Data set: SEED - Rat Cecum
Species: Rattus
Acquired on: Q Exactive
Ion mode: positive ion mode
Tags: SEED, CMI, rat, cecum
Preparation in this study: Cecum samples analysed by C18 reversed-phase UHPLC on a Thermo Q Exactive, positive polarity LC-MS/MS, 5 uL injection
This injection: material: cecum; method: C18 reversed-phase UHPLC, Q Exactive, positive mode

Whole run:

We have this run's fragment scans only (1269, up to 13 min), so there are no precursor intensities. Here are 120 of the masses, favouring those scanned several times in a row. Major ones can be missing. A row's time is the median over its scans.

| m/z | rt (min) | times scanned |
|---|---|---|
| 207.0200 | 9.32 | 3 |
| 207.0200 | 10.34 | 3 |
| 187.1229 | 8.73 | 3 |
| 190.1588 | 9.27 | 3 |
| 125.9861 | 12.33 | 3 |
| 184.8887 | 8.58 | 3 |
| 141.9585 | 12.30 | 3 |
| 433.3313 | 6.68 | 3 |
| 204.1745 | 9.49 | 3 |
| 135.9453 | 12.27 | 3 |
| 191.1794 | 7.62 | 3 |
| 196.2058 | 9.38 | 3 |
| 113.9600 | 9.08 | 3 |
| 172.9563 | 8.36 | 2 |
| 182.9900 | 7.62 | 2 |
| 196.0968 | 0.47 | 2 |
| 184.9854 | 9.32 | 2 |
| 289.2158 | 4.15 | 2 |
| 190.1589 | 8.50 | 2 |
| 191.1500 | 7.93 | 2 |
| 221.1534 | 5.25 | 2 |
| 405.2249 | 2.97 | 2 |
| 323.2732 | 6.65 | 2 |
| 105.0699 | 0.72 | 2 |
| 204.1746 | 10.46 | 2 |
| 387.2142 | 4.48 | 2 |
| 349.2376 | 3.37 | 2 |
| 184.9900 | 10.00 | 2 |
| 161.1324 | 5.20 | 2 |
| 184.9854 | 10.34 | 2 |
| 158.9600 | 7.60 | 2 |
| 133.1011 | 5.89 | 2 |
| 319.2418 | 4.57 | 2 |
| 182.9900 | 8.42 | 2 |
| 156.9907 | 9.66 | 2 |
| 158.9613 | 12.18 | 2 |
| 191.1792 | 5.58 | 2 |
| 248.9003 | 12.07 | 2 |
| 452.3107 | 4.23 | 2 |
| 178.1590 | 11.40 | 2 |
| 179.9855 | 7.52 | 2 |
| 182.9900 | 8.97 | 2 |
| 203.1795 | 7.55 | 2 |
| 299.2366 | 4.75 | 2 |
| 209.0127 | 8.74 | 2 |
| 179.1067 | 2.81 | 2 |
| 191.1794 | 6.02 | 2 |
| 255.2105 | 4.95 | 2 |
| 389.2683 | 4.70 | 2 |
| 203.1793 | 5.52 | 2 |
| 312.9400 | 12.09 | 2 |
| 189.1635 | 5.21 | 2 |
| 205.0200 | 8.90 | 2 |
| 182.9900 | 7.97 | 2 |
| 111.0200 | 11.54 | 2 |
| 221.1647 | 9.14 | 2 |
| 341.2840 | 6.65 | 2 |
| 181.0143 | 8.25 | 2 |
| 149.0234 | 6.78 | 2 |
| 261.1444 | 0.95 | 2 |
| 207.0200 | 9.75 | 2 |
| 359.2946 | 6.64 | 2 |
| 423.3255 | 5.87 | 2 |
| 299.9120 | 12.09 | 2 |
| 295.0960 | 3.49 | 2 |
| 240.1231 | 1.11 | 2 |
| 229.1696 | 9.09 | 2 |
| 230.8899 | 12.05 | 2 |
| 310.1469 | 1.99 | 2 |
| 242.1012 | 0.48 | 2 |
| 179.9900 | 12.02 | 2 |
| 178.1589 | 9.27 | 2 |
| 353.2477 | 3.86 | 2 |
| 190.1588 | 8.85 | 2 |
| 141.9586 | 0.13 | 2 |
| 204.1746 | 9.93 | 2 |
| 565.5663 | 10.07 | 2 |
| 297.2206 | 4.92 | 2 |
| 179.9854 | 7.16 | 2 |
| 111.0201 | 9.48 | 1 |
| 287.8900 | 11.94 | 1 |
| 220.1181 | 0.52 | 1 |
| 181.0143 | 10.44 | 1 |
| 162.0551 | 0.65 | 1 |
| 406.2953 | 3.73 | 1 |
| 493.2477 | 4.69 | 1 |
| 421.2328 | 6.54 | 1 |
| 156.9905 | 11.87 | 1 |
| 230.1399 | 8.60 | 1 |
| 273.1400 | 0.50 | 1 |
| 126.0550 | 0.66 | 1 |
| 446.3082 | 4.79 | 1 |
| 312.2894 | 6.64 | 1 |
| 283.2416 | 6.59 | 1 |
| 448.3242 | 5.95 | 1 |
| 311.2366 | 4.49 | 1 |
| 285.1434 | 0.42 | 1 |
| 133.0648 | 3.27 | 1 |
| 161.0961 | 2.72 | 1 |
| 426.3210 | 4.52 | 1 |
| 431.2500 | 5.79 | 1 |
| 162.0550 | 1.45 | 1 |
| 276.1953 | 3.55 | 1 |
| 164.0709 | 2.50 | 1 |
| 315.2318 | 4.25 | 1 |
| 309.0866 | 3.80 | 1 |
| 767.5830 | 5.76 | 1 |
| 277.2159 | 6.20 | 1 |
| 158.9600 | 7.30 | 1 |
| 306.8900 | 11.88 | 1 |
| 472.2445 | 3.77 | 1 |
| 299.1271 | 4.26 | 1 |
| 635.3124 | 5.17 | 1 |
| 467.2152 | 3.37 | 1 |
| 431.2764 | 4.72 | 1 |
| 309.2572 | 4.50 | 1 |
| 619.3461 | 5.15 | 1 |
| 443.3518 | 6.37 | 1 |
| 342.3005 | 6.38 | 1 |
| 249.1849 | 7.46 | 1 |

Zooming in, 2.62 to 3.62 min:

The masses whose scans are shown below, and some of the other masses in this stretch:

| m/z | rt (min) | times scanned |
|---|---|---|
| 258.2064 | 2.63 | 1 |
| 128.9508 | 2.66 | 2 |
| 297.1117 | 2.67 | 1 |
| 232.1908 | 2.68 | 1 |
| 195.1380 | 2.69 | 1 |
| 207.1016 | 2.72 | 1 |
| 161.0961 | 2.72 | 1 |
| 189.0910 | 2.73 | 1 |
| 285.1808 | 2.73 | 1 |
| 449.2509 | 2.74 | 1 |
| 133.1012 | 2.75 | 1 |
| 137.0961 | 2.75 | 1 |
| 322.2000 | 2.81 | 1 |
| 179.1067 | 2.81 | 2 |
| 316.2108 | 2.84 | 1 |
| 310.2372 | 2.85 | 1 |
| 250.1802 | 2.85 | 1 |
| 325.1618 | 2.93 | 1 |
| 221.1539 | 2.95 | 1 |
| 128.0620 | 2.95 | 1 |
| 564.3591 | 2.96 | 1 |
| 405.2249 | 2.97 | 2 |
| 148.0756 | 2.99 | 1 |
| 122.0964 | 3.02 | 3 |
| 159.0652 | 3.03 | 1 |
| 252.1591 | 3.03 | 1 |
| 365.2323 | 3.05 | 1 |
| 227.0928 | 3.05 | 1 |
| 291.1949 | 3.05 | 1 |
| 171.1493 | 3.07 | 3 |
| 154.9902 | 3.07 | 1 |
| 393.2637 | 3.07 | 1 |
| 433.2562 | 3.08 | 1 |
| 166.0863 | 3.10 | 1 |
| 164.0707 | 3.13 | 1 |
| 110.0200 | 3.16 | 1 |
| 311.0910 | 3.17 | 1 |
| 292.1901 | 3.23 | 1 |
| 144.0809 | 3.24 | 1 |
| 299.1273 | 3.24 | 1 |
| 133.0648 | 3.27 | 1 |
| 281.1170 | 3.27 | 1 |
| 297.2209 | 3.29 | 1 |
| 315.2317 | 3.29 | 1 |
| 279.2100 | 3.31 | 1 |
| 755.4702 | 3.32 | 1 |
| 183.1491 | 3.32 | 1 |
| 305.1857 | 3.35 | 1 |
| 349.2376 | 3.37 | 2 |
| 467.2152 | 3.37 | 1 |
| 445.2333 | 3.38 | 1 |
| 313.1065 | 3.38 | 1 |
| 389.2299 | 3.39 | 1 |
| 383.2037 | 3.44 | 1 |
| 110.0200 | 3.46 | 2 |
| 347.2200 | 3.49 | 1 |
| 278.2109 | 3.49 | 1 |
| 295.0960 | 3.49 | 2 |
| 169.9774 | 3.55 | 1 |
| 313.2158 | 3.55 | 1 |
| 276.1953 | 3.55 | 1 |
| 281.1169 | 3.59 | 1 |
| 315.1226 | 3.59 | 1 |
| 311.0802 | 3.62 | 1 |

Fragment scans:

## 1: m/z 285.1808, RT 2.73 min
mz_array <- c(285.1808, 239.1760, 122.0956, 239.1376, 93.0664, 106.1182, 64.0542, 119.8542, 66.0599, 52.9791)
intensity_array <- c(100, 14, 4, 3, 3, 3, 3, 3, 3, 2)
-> Likely formula C14H24N2O4 ([M+H]+, ion C14H25N2O4+).
Peak assignments:
  93.0664 C2H9N2O2+
  122.0956 C8H12N+
  239.1760 C13H23N2O2+ loss of CH2O2
  285.1808 C14H25N2O4+ precursor

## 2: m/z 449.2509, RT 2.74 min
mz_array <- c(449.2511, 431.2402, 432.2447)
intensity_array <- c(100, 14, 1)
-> Likely formula C23H38O7 ([M+Na]+, ion C23H38NaO7+).
Peak assignments:
  431.2402 C23H36NaO6+ loss of H2O
  449.2511 C23H38NaO7+ precursor

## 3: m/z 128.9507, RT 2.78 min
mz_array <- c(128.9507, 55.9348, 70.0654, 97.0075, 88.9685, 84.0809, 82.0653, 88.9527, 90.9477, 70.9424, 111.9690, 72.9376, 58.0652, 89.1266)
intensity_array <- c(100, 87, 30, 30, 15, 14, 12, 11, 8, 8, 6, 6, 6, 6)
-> Likely inorganic or metal-containing ion.

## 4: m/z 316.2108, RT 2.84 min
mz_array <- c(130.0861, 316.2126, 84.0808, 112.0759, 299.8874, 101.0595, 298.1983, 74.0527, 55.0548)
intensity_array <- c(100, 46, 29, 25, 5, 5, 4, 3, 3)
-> Likely formula C16H29NO5 ([M+H]+, ion C16H30NO5+).
Peak assignments:
  84.0808 C5H10N+
  101.0595 C5H9O2+
  112.0759 C6H10NO+
  130.0861 C6H12NO2+
  316.2126 C16H30NO5+ precursor

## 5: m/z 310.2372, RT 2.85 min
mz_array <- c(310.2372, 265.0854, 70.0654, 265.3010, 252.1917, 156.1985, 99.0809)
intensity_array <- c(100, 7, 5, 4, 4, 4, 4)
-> Ion formula probably C18H32NO3+. This scan alone may not settle the call.

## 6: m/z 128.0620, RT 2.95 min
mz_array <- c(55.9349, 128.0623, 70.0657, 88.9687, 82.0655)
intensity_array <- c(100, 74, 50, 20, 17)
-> Likely inorganic or metal-containing ion. This scan alone may not settle the call.

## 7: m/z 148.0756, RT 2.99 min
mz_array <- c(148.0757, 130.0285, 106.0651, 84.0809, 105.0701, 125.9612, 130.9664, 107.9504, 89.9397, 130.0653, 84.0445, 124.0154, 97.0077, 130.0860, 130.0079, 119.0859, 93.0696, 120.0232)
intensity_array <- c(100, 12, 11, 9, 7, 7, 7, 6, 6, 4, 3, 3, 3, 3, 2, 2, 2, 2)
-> Ion formula C9H10NO+; adduct and structure open.

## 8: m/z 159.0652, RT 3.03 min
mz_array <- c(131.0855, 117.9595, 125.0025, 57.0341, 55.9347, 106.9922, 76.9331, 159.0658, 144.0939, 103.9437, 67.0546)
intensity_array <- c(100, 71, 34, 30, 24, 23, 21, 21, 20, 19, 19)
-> Ion formula probably C7H11O4+. This scan alone may not settle the call.

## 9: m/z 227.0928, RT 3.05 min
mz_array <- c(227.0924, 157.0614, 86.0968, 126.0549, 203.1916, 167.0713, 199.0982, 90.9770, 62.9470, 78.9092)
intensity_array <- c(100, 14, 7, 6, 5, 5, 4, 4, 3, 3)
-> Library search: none. No confident formula. Neutral losses: CO to 199.0982, C2H4O2 to 167.0713. Low-mass fragments fit 86.0968 C5H12N+.

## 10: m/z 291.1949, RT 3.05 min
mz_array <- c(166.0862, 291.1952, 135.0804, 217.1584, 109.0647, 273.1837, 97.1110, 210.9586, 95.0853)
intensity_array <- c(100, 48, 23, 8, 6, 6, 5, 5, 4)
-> Ion formula probably C18H27O3+. Much of the strong signal is not assigned to this ion.

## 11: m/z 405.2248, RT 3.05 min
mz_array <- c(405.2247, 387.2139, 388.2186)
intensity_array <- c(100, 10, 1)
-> Likely formula C21H34O6 ([M+Na]+, ion C21H34NaO6+).
Peak assignments:
  387.2139 C21H32NaO5+ loss of H2O
  405.2247 C21H34NaO6+ precursor
Possible structures for C21H34O6 [M+Na]+ (probability):
  0.16 Sarcostin, CC(O)C1(O)CCC2(O)C3(O)CC=C4CC(O)CCC4(C)C3CC(O)C12C
  0.03 CC(O)C1(O)CCC2(O)C3CC=C4CC(O)CCC4(C)C3C(O)C2(O)C1C
  0.81 not listed

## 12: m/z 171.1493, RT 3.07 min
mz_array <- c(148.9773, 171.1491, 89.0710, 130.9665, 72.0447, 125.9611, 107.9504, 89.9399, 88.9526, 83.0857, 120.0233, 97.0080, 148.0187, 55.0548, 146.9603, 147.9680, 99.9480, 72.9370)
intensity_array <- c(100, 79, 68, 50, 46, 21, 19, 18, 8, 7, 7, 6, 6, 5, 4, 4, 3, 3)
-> Ion formula probably C9H19N2O+. Much of the strong signal is not assigned to this ion.

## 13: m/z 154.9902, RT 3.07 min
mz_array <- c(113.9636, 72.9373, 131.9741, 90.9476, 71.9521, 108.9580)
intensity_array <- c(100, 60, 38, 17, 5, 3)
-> Likely inorganic or metal-containing ion.

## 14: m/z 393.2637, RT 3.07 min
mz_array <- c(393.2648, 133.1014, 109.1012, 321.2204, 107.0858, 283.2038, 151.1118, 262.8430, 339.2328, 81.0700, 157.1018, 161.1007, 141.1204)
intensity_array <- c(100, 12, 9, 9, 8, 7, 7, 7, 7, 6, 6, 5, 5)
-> Likely formula C23H36O5 ([M+H]+, ion C23H37O5+).
Peak assignments:
  81.0700 C6H9+
  107.0858 C8H11+
  109.1012 C8H13+
  133.1014 C10H13+
  151.1118 C10H15O+
  157.1018 C12H13+
  321.2204 C23H29O+
  339.2328 C23H31O2+ loss of 3 H2O
  393.2648 C23H37O5+ precursor
Possible structures for C23H36O5 [M+H]+ (probability):
  0.29 20,22-dihydrodigoxigenin, CC12CCC(O)CC1CCC1C2CC(O)C2(C)C(C3COC(=O)C3)CCC12O
  0.71 not listed

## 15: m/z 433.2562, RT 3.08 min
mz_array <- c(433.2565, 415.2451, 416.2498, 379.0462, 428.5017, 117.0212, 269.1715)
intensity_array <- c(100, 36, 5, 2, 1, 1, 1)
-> Ion formula probably C23H38NaO6+.
Peak assignments:
  415.2451 C23H36NaO5+ loss of H2O
  433.2565 C23H38NaO6+ precursor

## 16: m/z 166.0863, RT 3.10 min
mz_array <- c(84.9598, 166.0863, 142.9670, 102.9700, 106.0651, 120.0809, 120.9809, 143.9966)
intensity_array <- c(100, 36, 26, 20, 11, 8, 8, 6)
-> Ion formula C9H12NO2+; adduct and structure open. Much of the strong signal is not assigned to this ion.

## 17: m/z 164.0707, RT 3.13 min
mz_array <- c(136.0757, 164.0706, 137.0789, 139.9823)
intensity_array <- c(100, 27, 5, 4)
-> Ion formula C9H10NO2+; adduct and structure open. This scan alone may not settle the call.
Peak assignments:
  136.0757 C8H10NO+ loss of CO
  164.0706 C9H10NO2+ precursor
Possible structures for C9H11NO3 [M+H-H2O]+ (probability):
  0.27 Tyrosine, NC(Cc1ccc(O)cc1)C(=O)O
  0.73 not listed

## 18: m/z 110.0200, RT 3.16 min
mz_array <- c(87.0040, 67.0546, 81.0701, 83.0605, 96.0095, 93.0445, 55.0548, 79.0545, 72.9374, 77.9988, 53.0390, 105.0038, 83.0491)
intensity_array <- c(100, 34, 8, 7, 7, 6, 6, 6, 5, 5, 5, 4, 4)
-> Likely inorganic or metal-containing ion. This scan alone may not settle the call.

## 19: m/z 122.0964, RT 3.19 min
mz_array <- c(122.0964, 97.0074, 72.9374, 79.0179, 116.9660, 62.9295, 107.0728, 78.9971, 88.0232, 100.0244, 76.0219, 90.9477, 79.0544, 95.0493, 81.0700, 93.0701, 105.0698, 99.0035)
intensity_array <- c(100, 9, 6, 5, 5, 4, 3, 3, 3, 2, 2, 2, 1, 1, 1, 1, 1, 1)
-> Ion formula C8H12N+; adduct and structure open. This scan alone may not settle the call.

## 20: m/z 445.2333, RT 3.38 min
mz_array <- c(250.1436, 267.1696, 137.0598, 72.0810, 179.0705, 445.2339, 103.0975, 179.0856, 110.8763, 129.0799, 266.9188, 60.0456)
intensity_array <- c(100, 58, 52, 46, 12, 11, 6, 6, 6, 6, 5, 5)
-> Tentatively JBIR-94, COc1cc(CCC(=O)NCCCCNC(=O)CCc2ccc(O)c(OC)c2)ccc1O (C24H32N2O6, [M+H]+).
Peak assignments:
  72.0810 C4H10N+
  137.0598 C8H9O2+
  179.0705 C10H11O3+
  179.0856 C14H11+
  250.1436 C14H20NO3+
  267.1696 C14H23N2O3+
  445.2339 C24H33N2O6+ precursor
Possible structures for C24H32N2O6 [M+H]+ (probability):
  0.69 JBIR-94, COc1cc(CCC(=O)NCCCCNC(=O)CCc2ccc(O)c(OC)c2)ccc1O
  0.31 not listed

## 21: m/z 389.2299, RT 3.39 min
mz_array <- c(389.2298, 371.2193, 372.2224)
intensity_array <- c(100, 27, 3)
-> Tentatively Arbaprostil, CCCCCC(C)(O)C=CC1C(O)CC(=O)C1CC=CCCCC(=O)O (C21H34O5, [M+Na]+). Class: Fatty Acyls.
Peak assignments:
  371.2193 C21H32NaO4+ loss of H2O
  389.2298 C21H34NaO5+ precursor
Possible structures for C21H34O5 [M+Na]+ (probability):
  0.65 Arbaprostil, CCCCCC(C)(O)C=CC1C(O)CC(=O)C1CC=CCCCC(=O)O
  0.04 Prostaglandin E2 methyl ester, CCCCCC(O)C=CC1C(O)CC(=O)C1CC=CCCCC(=O)OC
  0.03 CCCCCC(O)C=CC1C(CCCCCCC(=O)O)=C(C=O)CC1O
  0.28 not listed

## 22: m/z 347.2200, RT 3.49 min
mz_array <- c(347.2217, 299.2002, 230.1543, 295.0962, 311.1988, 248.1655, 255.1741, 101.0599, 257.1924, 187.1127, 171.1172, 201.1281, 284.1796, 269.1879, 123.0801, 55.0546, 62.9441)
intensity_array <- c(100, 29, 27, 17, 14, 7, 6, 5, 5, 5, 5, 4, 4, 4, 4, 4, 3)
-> Tentatively Corticosterone, CC12CCC(=O)C=C1CCC1C2C(O)CC2(C)C(C(=O)CO)CCC12 (C21H30O4, [M+H]+).

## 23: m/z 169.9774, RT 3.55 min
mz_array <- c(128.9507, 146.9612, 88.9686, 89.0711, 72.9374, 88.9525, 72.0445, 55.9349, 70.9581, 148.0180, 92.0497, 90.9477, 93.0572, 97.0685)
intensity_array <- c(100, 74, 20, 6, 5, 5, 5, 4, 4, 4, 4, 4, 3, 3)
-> Likely inorganic or metal-containing ion.

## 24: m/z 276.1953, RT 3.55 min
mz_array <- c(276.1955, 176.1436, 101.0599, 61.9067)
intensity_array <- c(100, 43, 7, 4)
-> Likely formula C17H25NO2 ([M+H]+, ion C17H26NO2+).
Peak assignments:
  101.0599 C5H9O2+
  176.1436 C12H18N+
  276.1955 C17H26NO2+ precursor

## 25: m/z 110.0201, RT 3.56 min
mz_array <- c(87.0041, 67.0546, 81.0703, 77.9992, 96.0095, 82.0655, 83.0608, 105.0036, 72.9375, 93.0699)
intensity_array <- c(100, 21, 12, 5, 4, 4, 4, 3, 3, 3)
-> Likely inorganic or metal-containing ion. This scan alone may not settle the call.

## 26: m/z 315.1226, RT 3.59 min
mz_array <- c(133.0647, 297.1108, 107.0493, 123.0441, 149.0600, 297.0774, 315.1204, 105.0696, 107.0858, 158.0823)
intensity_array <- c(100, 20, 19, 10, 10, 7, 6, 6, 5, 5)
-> Likely formula C18H18O5 ([M+H]+, ion C18H19O5+). Class: Furanoid lignans.
Peak assignments:
  105.0696 C8H9+
  107.0493 C7H7O+
  107.0858 C8H11+
  123.0441 C7H7O2+
  133.0647 C9H9O+
  149.0600 C9H9O2+
  315.1204 C18H19O5+ precursor
Possible structures for C18H18O5 [M+H]+ (probability):
  0.26 5-Hydroxyenterolactone, O=C1OCC(Cc2cccc(O)c2)C1Cc1cc(O)cc(O)c1
  0.10 4'-Hydroxyenterolactone, O=C1OCC(Cc2ccc(O)c(O)c2)C1Cc1cccc(O)c1
  0.08 4-Hydroxyenterolactone, O=C1OCC(Cc2cccc(O)c2)C1Cc1ccc(O)c(O)c1
  0.04 6'-Hydroxyenterolactone, O=C1OCC(Cc2cc(O)ccc2O)C1Cc1cccc(O)c1
  0.04 6-Hydroxyenterolactone, O=C1OCC(Cc2cccc(O)c2)C1Cc1cc(O)ccc1O
  0.48 not listed

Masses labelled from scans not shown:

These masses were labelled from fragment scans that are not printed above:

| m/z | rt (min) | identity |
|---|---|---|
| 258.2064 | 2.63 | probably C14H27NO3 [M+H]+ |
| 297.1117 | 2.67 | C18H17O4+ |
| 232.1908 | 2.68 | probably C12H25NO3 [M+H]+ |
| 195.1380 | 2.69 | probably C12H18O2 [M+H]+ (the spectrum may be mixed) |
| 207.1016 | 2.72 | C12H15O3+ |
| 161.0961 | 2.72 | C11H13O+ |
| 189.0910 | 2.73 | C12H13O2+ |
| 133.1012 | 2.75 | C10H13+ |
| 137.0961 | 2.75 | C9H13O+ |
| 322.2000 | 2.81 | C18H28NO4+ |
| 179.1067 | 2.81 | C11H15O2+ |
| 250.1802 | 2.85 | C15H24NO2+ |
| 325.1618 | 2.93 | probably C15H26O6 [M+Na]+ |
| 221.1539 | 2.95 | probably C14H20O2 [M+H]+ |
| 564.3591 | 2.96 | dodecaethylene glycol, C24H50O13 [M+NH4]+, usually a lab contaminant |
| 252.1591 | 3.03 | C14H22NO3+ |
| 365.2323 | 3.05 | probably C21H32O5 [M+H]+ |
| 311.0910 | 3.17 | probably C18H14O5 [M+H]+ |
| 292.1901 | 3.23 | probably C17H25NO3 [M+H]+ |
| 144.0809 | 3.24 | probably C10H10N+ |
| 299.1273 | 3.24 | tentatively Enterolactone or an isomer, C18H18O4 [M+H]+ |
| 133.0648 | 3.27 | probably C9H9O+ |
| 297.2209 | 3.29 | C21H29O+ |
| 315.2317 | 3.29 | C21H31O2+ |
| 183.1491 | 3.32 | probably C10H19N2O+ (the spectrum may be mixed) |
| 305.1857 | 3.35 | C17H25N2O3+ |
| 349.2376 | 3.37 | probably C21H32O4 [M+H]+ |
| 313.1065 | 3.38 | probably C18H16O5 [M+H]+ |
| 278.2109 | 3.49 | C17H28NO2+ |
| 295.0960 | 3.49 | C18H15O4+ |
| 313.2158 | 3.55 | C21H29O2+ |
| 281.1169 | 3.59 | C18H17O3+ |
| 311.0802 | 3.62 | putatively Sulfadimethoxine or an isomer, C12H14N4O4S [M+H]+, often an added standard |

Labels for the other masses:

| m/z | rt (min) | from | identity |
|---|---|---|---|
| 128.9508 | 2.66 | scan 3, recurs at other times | probably an inorganic or metal-containing ion (perhaps background, or a peak's tail) |
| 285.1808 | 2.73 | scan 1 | probably C14H24N2O4 [M+H]+ |
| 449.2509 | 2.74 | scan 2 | probably C23H38O7 [M+Na]+ |
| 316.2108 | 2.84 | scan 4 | probably C16H29NO5 [M+H]+ |
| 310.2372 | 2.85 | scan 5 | tentatively C18H32NO3+ |
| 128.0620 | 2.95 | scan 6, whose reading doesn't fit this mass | no label |
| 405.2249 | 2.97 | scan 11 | probably C21H34O6 [M+Na]+ |
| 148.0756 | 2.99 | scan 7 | probably C9H10NO+ |
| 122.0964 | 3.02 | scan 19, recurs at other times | probably C8H12N+ (perhaps background, or a peak's tail) |
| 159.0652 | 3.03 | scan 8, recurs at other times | tentatively C7H11O4+ (perhaps background, or a peak's tail) |
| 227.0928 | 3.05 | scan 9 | no label |
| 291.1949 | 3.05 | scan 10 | tentatively C18H27O3+ (the spectrum may be mixed) |
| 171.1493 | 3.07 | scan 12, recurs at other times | tentatively C9H19N2O+ (the spectrum may be mixed) (perhaps background, or a peak's tail) |
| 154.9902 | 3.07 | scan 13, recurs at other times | probably an inorganic or metal-containing ion (perhaps background, or a peak's tail) |
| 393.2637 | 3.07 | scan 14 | probably C23H36O5 [M+H]+ |
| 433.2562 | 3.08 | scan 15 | tentatively C23H38NaO6+ |
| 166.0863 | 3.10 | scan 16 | probably C9H12NO2+ (the spectrum may be mixed) |
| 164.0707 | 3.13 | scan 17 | probably C9H10NO2+ |
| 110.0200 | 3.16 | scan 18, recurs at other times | probably an inorganic or metal-containing ion (perhaps background, or a peak's tail) |
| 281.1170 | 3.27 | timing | probably [M+H-H2O]+ of the molecule that gives 299.1273 (tentatively Enterolactone or an isomer) |
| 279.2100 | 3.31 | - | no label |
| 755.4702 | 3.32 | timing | probably [2M+Na]+ of the molecule that gives 389.2299 (tentatively Arbaprostil) |
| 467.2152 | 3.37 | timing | probably [M+Na]+ of the molecule that gives 445.2333 (tentatively JBIR-94) |
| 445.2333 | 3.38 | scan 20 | tentatively JBIR-94, C24H32N2O6 [M+H]+ |
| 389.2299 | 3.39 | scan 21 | tentatively Arbaprostil, C21H34O5 [M+Na]+ |
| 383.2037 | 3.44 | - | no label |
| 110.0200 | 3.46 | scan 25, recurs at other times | probably an inorganic or metal-containing ion (perhaps background, or a peak's tail) |
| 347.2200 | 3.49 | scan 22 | tentatively Corticosterone, C21H30O4 [M+H]+ |
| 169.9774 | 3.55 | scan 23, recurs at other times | probably an inorganic or metal-containing ion (perhaps background, or a peak's tail) |
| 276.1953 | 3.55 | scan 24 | probably C17H25NO2 [M+H]+ |
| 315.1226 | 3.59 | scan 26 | probably C18H18O5 [M+H]+ |

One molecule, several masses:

- At 3.24 min, 2 masses probably come from one molecule, tentatively Enterolactone or an isomer (C18H18O4): 299.1273 [M+H]+ and 281.1170 [M+H-H2O]+.
- At 3.38 min, 2 masses probably come from one molecule, tentatively JBIR-94 (C24H32N2O6): 445.2333 [M+H]+ and 467.2152 [M+Na]+.
- At 3.39 min, 2 masses probably come from one molecule, tentatively Arbaprostil (C21H34O5): 389.2299 [M+Na]+ and 755.4702 [2M+Na]+.